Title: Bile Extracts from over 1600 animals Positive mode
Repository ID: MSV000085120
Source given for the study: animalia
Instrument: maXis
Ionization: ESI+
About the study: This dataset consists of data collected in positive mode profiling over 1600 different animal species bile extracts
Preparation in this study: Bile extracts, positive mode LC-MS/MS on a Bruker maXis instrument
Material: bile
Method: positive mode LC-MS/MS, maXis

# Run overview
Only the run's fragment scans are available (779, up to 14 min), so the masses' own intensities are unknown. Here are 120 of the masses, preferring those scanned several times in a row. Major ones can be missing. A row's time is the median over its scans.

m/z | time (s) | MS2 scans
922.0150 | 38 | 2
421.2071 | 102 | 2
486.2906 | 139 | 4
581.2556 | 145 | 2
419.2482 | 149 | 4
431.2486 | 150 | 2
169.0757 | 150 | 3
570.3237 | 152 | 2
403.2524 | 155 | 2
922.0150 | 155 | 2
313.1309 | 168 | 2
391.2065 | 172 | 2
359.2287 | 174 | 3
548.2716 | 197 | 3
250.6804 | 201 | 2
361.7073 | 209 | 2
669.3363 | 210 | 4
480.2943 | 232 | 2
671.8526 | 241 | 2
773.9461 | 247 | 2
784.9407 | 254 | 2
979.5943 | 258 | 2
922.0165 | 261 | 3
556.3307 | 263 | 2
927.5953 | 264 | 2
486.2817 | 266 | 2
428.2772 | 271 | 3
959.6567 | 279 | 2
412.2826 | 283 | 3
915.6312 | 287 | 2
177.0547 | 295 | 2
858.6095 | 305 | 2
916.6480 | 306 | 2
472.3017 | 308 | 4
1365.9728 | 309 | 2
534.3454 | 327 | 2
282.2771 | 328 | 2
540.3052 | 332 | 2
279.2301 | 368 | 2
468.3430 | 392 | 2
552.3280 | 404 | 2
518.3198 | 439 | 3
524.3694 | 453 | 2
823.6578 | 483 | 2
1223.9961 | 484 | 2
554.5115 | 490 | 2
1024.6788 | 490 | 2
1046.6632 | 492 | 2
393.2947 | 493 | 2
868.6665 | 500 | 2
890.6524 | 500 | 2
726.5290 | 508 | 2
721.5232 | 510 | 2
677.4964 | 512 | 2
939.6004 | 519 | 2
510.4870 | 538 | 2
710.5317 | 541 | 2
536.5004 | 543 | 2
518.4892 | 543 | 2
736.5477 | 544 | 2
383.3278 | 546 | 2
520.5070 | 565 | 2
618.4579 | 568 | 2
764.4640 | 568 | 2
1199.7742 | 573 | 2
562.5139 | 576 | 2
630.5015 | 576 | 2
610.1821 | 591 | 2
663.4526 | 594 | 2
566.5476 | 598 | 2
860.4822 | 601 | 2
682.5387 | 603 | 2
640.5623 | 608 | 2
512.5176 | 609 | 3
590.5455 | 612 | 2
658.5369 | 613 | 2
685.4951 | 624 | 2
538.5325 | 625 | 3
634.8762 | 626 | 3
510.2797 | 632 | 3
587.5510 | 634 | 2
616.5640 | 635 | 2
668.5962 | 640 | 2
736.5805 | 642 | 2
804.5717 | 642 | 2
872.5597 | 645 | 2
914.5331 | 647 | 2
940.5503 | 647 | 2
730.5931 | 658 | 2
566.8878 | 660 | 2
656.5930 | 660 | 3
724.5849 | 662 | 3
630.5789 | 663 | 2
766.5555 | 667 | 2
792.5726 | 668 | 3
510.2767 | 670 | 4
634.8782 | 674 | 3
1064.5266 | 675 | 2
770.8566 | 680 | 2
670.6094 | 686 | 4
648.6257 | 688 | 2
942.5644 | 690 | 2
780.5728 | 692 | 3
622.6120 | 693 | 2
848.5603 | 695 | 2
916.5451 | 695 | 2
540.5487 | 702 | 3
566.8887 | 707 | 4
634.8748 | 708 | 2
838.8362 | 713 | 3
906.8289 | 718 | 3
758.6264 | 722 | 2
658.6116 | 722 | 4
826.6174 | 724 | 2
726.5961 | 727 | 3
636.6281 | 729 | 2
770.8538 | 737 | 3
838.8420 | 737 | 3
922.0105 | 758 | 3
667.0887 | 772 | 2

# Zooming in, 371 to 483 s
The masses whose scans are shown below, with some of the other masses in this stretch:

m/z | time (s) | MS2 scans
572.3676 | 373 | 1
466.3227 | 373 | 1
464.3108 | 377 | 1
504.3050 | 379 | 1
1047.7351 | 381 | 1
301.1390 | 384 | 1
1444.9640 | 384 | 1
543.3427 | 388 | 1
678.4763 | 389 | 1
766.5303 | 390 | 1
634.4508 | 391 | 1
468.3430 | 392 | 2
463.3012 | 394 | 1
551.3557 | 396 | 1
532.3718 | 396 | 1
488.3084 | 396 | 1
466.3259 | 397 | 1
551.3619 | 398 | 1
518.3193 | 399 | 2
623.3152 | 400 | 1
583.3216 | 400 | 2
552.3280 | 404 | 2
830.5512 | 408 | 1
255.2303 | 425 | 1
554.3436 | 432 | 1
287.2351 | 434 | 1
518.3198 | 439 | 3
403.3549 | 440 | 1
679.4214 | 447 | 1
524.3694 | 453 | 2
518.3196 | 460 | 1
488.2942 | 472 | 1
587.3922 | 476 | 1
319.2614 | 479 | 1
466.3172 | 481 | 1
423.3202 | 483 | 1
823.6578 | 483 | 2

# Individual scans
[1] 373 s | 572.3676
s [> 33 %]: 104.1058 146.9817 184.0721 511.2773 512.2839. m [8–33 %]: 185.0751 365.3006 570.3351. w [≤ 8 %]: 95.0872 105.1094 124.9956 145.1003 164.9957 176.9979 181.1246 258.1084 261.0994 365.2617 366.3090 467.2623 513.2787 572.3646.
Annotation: Likely formula C30H54NO7P ([M+H]+, ion C30H55NO7P+). Estimated probability 0.76.
Peak formulas, by exact mass: 572.3646 C30H55NO7P+ (precursor); 365.3006 C23H41O3+; 184.0721 C5H15NO4P+; 104.1058 C5H14NO+

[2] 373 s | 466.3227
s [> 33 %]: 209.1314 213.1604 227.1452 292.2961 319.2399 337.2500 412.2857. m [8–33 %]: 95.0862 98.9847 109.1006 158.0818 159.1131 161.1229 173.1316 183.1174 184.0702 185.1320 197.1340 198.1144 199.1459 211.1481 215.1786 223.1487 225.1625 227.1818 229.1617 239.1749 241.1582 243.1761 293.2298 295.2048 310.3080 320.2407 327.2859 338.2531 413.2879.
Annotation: By mass alone: 95.0862 C7H11+. Formula: undetermined. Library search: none.

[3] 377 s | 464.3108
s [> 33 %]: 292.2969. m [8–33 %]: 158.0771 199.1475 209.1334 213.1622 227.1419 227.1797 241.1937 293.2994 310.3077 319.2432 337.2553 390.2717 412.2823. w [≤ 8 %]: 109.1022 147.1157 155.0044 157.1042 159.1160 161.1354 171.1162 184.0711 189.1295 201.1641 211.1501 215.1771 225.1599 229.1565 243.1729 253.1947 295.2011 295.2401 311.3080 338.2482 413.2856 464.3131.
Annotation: Probably LPE O-18:2, C23H46NO6P, as [M+H]+. Estimated probability 0.74.
Peak formulas, by exact mass: 464.3131 C23H47NO6P+ (precursor); 412.2823 C19H43NO6P+ (loss of C4H4); 390.2717 C20H41NO4P+ (loss of C3H6O2); 338.2482 C16H37NO4P+ (loss of C7H10O2); 310.3077 C20H40NO+ (loss of C3H7O5P); 295.2011 C14H32O4P+ (loss of C9H15NO2); 292.2969 C20H38N+ (loss of C3H9O6P); 243.1729 C17H23O+; 241.1937 C18H25+; 229.1565 C16H21O+; 227.1797 C17H23+; 225.1599 C10H26O3P+; 215.1771 C16H23+; 213.1622 C16H21+; 209.1334 C16H17+; 201.1641 C15H21+; 199.1475 C15H19+; 171.1162 C13H15+; 159.1160 C12H15+; 147.1157 C11H15+; 109.1022 C8H13+

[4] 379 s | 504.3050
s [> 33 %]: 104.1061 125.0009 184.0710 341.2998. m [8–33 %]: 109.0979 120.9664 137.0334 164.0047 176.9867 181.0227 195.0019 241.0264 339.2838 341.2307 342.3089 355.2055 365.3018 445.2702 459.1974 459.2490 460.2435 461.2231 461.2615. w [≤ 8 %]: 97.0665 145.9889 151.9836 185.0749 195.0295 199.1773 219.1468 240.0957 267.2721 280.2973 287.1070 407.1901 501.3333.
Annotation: Ion formula C23H48NNaO7P+; adduct and structure open. A better scan would help confirm this. Estimated probability 0.95.
Peak formulas, by exact mass: 461.2615 C21H43NaO7P+ (loss of C2H5N); 460.2435 C20H40NNaO7P+ (loss of C3H8); 459.2490 C21H41NaO7P+ (loss of C2H7N); 365.3018 C21H42NaO3+ (loss of C2H6NO4P); 280.2973 C19H38N+; 195.0019 C3H9NaO6P+; 181.0227 C3H11NaO5P+; 120.9664 C2H2O4P+; 104.1061 C5H14NO+

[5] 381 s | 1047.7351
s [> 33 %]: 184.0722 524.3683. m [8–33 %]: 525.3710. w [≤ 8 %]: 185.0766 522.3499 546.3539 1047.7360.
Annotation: Ion formula probably C52H109N2O14P2+. Estimated probability 0.80. Class: Glycerophospholipids.
Peak formulas, by exact mass: 184.0722 C5H15NO4P+

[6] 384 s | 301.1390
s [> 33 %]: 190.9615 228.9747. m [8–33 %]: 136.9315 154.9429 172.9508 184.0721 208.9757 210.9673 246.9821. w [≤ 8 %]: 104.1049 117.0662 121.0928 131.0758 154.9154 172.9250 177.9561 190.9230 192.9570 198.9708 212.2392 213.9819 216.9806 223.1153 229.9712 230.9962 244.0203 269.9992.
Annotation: Ion formula probably C16H22NaO4+. A better scan would help confirm this. Some main peaks are unassigned, so the spectrum may be mixed.

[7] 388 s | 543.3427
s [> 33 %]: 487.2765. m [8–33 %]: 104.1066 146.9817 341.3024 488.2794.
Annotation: A weak lead: LPS 18:0, C24H48NO9P, [M+NH4]+. This ion alone may not settle the call. Estimated probability 0.53.
Peak formulas, by exact mass: 487.2765 C20H44N2O9P+ (loss of C4H8); 341.3024 C21H41O3+; 104.1066 C5H14NO+

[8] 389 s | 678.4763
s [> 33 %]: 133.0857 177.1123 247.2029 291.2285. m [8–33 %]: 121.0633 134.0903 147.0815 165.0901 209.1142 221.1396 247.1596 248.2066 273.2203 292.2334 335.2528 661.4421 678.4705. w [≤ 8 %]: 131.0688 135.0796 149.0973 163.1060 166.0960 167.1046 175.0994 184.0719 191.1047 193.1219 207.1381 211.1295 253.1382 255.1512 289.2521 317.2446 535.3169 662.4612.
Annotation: Likely formula C35H64O11 ([M+NH4]+, ion C35H68NO11+). A better scan would help confirm this. Estimated probability 0.73.
Chance of each structure for C35H64O11 [M+NH4]+: 19% CCCCCCCCCc1ccc(OCCOCCOCCOCCOCCOCCOCCOCCOCCOCCO)cc1; 11% CCCCCCC(C)(C)c1ccc(OCCOCCOCCOCCOCCOCCOCCOCCOCCOCCO)cc1; 3% CC(C)CC(C)CC(C)c1ccc(OCCOCCOCCOCCOCCOCCOCCOCCOCCOCCO)cc1; 67% none of these
Peak formulas, by exact mass: 678.4705 C35H68NO11+ (precursor); 317.2446 C21H33O2+; 291.2285 C19H31O2+; 289.2521 C20H33O+; 273.2203 C19H29O+; 247.2029 C17H27O+; 221.1396 C10H21O5+; 193.1219 C12H17O2+; 191.1047 C12H15O2+; 177.1123 C8H17O4+; 167.1046 C10H15O2+; 165.0901 C10H13O2+; 149.0973 C10H13O+; 147.0815 C10H11O+; 135.0796 C9H11O+; 133.0857 C6H13O3+; 131.0688 C6H11O3+; 121.0633 C8H9O+

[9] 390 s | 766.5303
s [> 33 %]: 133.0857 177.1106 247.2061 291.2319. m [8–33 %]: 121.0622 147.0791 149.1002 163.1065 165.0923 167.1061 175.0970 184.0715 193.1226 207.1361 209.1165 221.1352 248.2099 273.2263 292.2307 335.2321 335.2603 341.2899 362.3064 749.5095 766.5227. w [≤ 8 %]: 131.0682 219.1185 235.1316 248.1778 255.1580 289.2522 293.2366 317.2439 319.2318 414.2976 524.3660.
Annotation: Tentatively CCCCCCCCCc1ccc(OCCOCCOCCOCCOCCOCCOCCOCCOCCOCCOCCOCCO)cc1 or a related isomer (C39H72O13, [M+NH4]+). Estimated probability 0.52.
Chance of each structure for C39H72O13 [M+NH4]+: 36% CCCCCCCCCc1ccc(OCCOCCOCCOCCOCCOCCOCCOCCOCCOCCOCCOCCO)cc1; 4% CCC(C)CCC(CC)c1ccc(OCCOCCOCCOCCOCCOCCOCCOCCOCCOCCOCCOCCO)cc1; 3% CCCCCCC(C)(C)c1ccc(OCCOCCOCCOCCOCCOCCOCCOCCOCCOCCOCCOCCO)cc1; 57% none of these
Peak formulas, by exact mass: 766.5227 C39H76NO13+ (precursor); 749.5095 C39H73O13+ (loss of NH3); 414.2976 C26H40NO3+; 362.3064 C23H40NO2+; 335.2321 C24H31O+; 317.2439 C21H33O2+; 291.2319 C19H31O2+; 289.2522 C20H33O+; 255.1580 C14H23O4+; 247.2061 C17H27O+; 235.1316 C14H19O3+; 221.1352 C10H21O5+; 219.1185 C17H15+; 209.1165 C12H17O3+; 207.1361 C13H19O2+; 193.1226 C12H17O2+; 177.1106 C8H17O4+; 175.0970 C8H15O4+; 167.1061 C10H15O2+; 165.0923 C10H13O2+; 147.0791 C10H11O+; 133.0857 C6H13O3+; 131.0682 C6H11O3+

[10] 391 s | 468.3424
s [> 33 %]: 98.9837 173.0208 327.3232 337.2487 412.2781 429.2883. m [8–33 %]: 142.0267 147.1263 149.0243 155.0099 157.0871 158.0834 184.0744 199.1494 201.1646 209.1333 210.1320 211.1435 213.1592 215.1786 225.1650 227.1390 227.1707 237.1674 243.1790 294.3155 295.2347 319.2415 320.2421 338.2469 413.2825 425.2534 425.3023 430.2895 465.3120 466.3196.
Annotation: Ion formula C23H51NO6P+; adduct and structure open. Estimated probability 0.97. Class: Glycerophospholipids. A better scan would help confirm this.
Peak formulas, by exact mass: 425.3023 C21H46O6P+ (loss of C2H5N); 412.2781 C19H43NO6P+ (loss of C4H8); 338.2469 C16H37NO4P+ (loss of C7H14O2); 337.2487 C17H38O4P+ (loss of C6H13NO2); 327.3232 C21H43O2+ (loss of C2H8NO4P); 294.3155 C20H40N+; 227.1390 C9H24O4P+; 225.1650 C17H21+; 215.1786 C16H23+; 211.1435 C9H24O3P+; 209.1333 C16H17+; 201.1646 C15H21+; 199.1494 C15H19+; 157.0871 C8H13O3+; 155.0099 C3H8O5P+; 98.9837 H4O4P+

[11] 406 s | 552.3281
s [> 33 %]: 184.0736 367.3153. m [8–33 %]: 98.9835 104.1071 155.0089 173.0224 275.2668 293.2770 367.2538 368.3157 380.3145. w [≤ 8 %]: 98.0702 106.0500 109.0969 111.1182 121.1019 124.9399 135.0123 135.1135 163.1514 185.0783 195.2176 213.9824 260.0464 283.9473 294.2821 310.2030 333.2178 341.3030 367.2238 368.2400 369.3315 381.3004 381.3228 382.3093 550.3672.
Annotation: A weak lead: LPS 20:1, C26H50NO9P, [M+H]+. Estimated probability 0.60.
Peak formulas, by exact mass: 380.3145 C23H42NO3+ (loss of C3H9O6P); 368.2400 C20H34NO5+; 367.2238 C17H36O6P+ (loss of C9H15NO3); 333.2178 C17H34O4P+; 155.0089 C3H8O5P+; 121.1019 C9H13+; 106.0500 C3H8NO3+; 104.1071 C5H14NO+; 98.9835 H4O4P+

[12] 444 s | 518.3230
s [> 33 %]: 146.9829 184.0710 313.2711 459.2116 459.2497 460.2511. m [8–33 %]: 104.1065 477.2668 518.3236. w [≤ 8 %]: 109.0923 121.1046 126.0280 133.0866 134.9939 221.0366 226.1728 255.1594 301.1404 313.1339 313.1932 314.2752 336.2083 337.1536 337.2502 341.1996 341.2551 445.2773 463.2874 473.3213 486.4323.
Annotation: A weak lead: LPC 16:0, C24H50NO7P, [M+Na]+. Estimated probability 0.54.
Peak formulas, by exact mass: 518.3236 C24H50NNaO7P+ (precursor); 459.2497 C21H41NaO7P+ (loss of C3H9N); 313.2711 C19H37O3+; 313.1932 C15H31NaO3P+; 301.1404 C11H26O7P+; 255.1594 C14H23O4+; 104.1065 C5H14NO+

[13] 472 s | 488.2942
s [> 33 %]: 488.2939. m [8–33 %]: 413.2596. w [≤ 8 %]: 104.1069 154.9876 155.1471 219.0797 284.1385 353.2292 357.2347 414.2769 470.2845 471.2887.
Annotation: Ion formula probably C26H43NNaO6+. Estimated probability 0.53.
Peak formulas, by exact mass: 488.2939 C26H43NNaO6+ (precursor); 470.2845 C26H41NNaO5+ (loss of H2O); 104.1069 C5H14NO+

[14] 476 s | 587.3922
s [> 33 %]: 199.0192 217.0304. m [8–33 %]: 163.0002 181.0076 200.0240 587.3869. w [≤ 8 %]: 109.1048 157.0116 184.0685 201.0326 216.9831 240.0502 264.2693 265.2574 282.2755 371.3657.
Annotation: Ion formula probably C33H56NaO7+. Estimated probability 0.54.

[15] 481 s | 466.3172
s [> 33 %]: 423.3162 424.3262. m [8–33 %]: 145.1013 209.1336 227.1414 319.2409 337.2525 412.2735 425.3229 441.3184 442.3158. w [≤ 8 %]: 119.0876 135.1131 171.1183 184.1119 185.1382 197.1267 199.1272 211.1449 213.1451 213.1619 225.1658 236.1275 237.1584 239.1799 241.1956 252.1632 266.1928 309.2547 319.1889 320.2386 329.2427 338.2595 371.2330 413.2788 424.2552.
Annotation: Ion formula probably C26H44NO6+. Some main peaks are unassigned, so the spectrum may be mixed.

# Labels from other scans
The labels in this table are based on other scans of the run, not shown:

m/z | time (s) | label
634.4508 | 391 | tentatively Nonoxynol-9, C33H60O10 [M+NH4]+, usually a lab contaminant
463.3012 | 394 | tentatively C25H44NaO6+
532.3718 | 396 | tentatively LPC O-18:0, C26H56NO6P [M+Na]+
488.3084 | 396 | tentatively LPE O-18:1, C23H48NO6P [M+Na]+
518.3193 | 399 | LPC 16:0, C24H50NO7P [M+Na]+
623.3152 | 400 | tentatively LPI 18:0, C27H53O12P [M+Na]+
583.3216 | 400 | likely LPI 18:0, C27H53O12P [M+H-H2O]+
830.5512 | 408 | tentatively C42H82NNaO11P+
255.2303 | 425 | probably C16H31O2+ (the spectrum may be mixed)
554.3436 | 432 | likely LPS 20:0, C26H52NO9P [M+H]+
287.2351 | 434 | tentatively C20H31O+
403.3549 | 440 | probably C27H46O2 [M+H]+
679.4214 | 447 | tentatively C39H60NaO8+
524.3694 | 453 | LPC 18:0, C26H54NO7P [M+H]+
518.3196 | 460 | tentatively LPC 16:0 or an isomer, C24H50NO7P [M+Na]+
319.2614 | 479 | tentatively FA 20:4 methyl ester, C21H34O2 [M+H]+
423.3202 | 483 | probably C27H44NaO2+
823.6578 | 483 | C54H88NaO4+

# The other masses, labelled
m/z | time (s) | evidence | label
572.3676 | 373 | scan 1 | probably C30H54NO7P [M+H]+
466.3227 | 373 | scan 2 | not assigned
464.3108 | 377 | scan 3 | likely LPE O-18:2, C23H46NO6P [M+H]+
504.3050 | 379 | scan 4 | probably C23H48NNaO7P+
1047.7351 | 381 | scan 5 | tentatively C52H109N2O14P2+
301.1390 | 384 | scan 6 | tentatively C16H22NaO4+ (the spectrum may be mixed)
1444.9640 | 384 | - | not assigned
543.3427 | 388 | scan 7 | tentatively LPS 18:0, C24H48NO9P [M+NH4]+
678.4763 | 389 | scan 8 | probably C35H64O11 [M+NH4]+
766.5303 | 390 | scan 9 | tentatively CCCCCCCCCc1ccc(OCCOCCOCCOCCOCCOCCOCCOCCOCCOCCOCCOCCO)cc1 or an isomer, C39H72O13 [M+NH4]+, usually a lab contaminant
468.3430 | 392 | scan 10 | probably C23H51NO6P+
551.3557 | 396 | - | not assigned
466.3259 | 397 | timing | probably [M+H]+ of the molecule that gives 488.3084 (tentatively LPE O-18:1)
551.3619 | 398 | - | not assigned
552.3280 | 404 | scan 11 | tentatively LPS 20:1, C26H50NO9P [M+H]+
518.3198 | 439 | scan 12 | tentatively LPC 16:0, C24H50NO7P [M+Na]+
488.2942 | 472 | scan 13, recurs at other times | tentatively C26H43NNaO6+ (perhaps background, or a peak's tail)
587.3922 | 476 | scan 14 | tentatively C33H56NaO7+
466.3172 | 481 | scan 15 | tentatively C26H44NO6+ (the spectrum may be mixed)

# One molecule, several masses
- At 396 s, 2 masses probably come from one molecule, tentatively LPE O-18:1 (C23H48NO6P): 488.3084 [M+Na]+ and 466.3259 [M+H]+.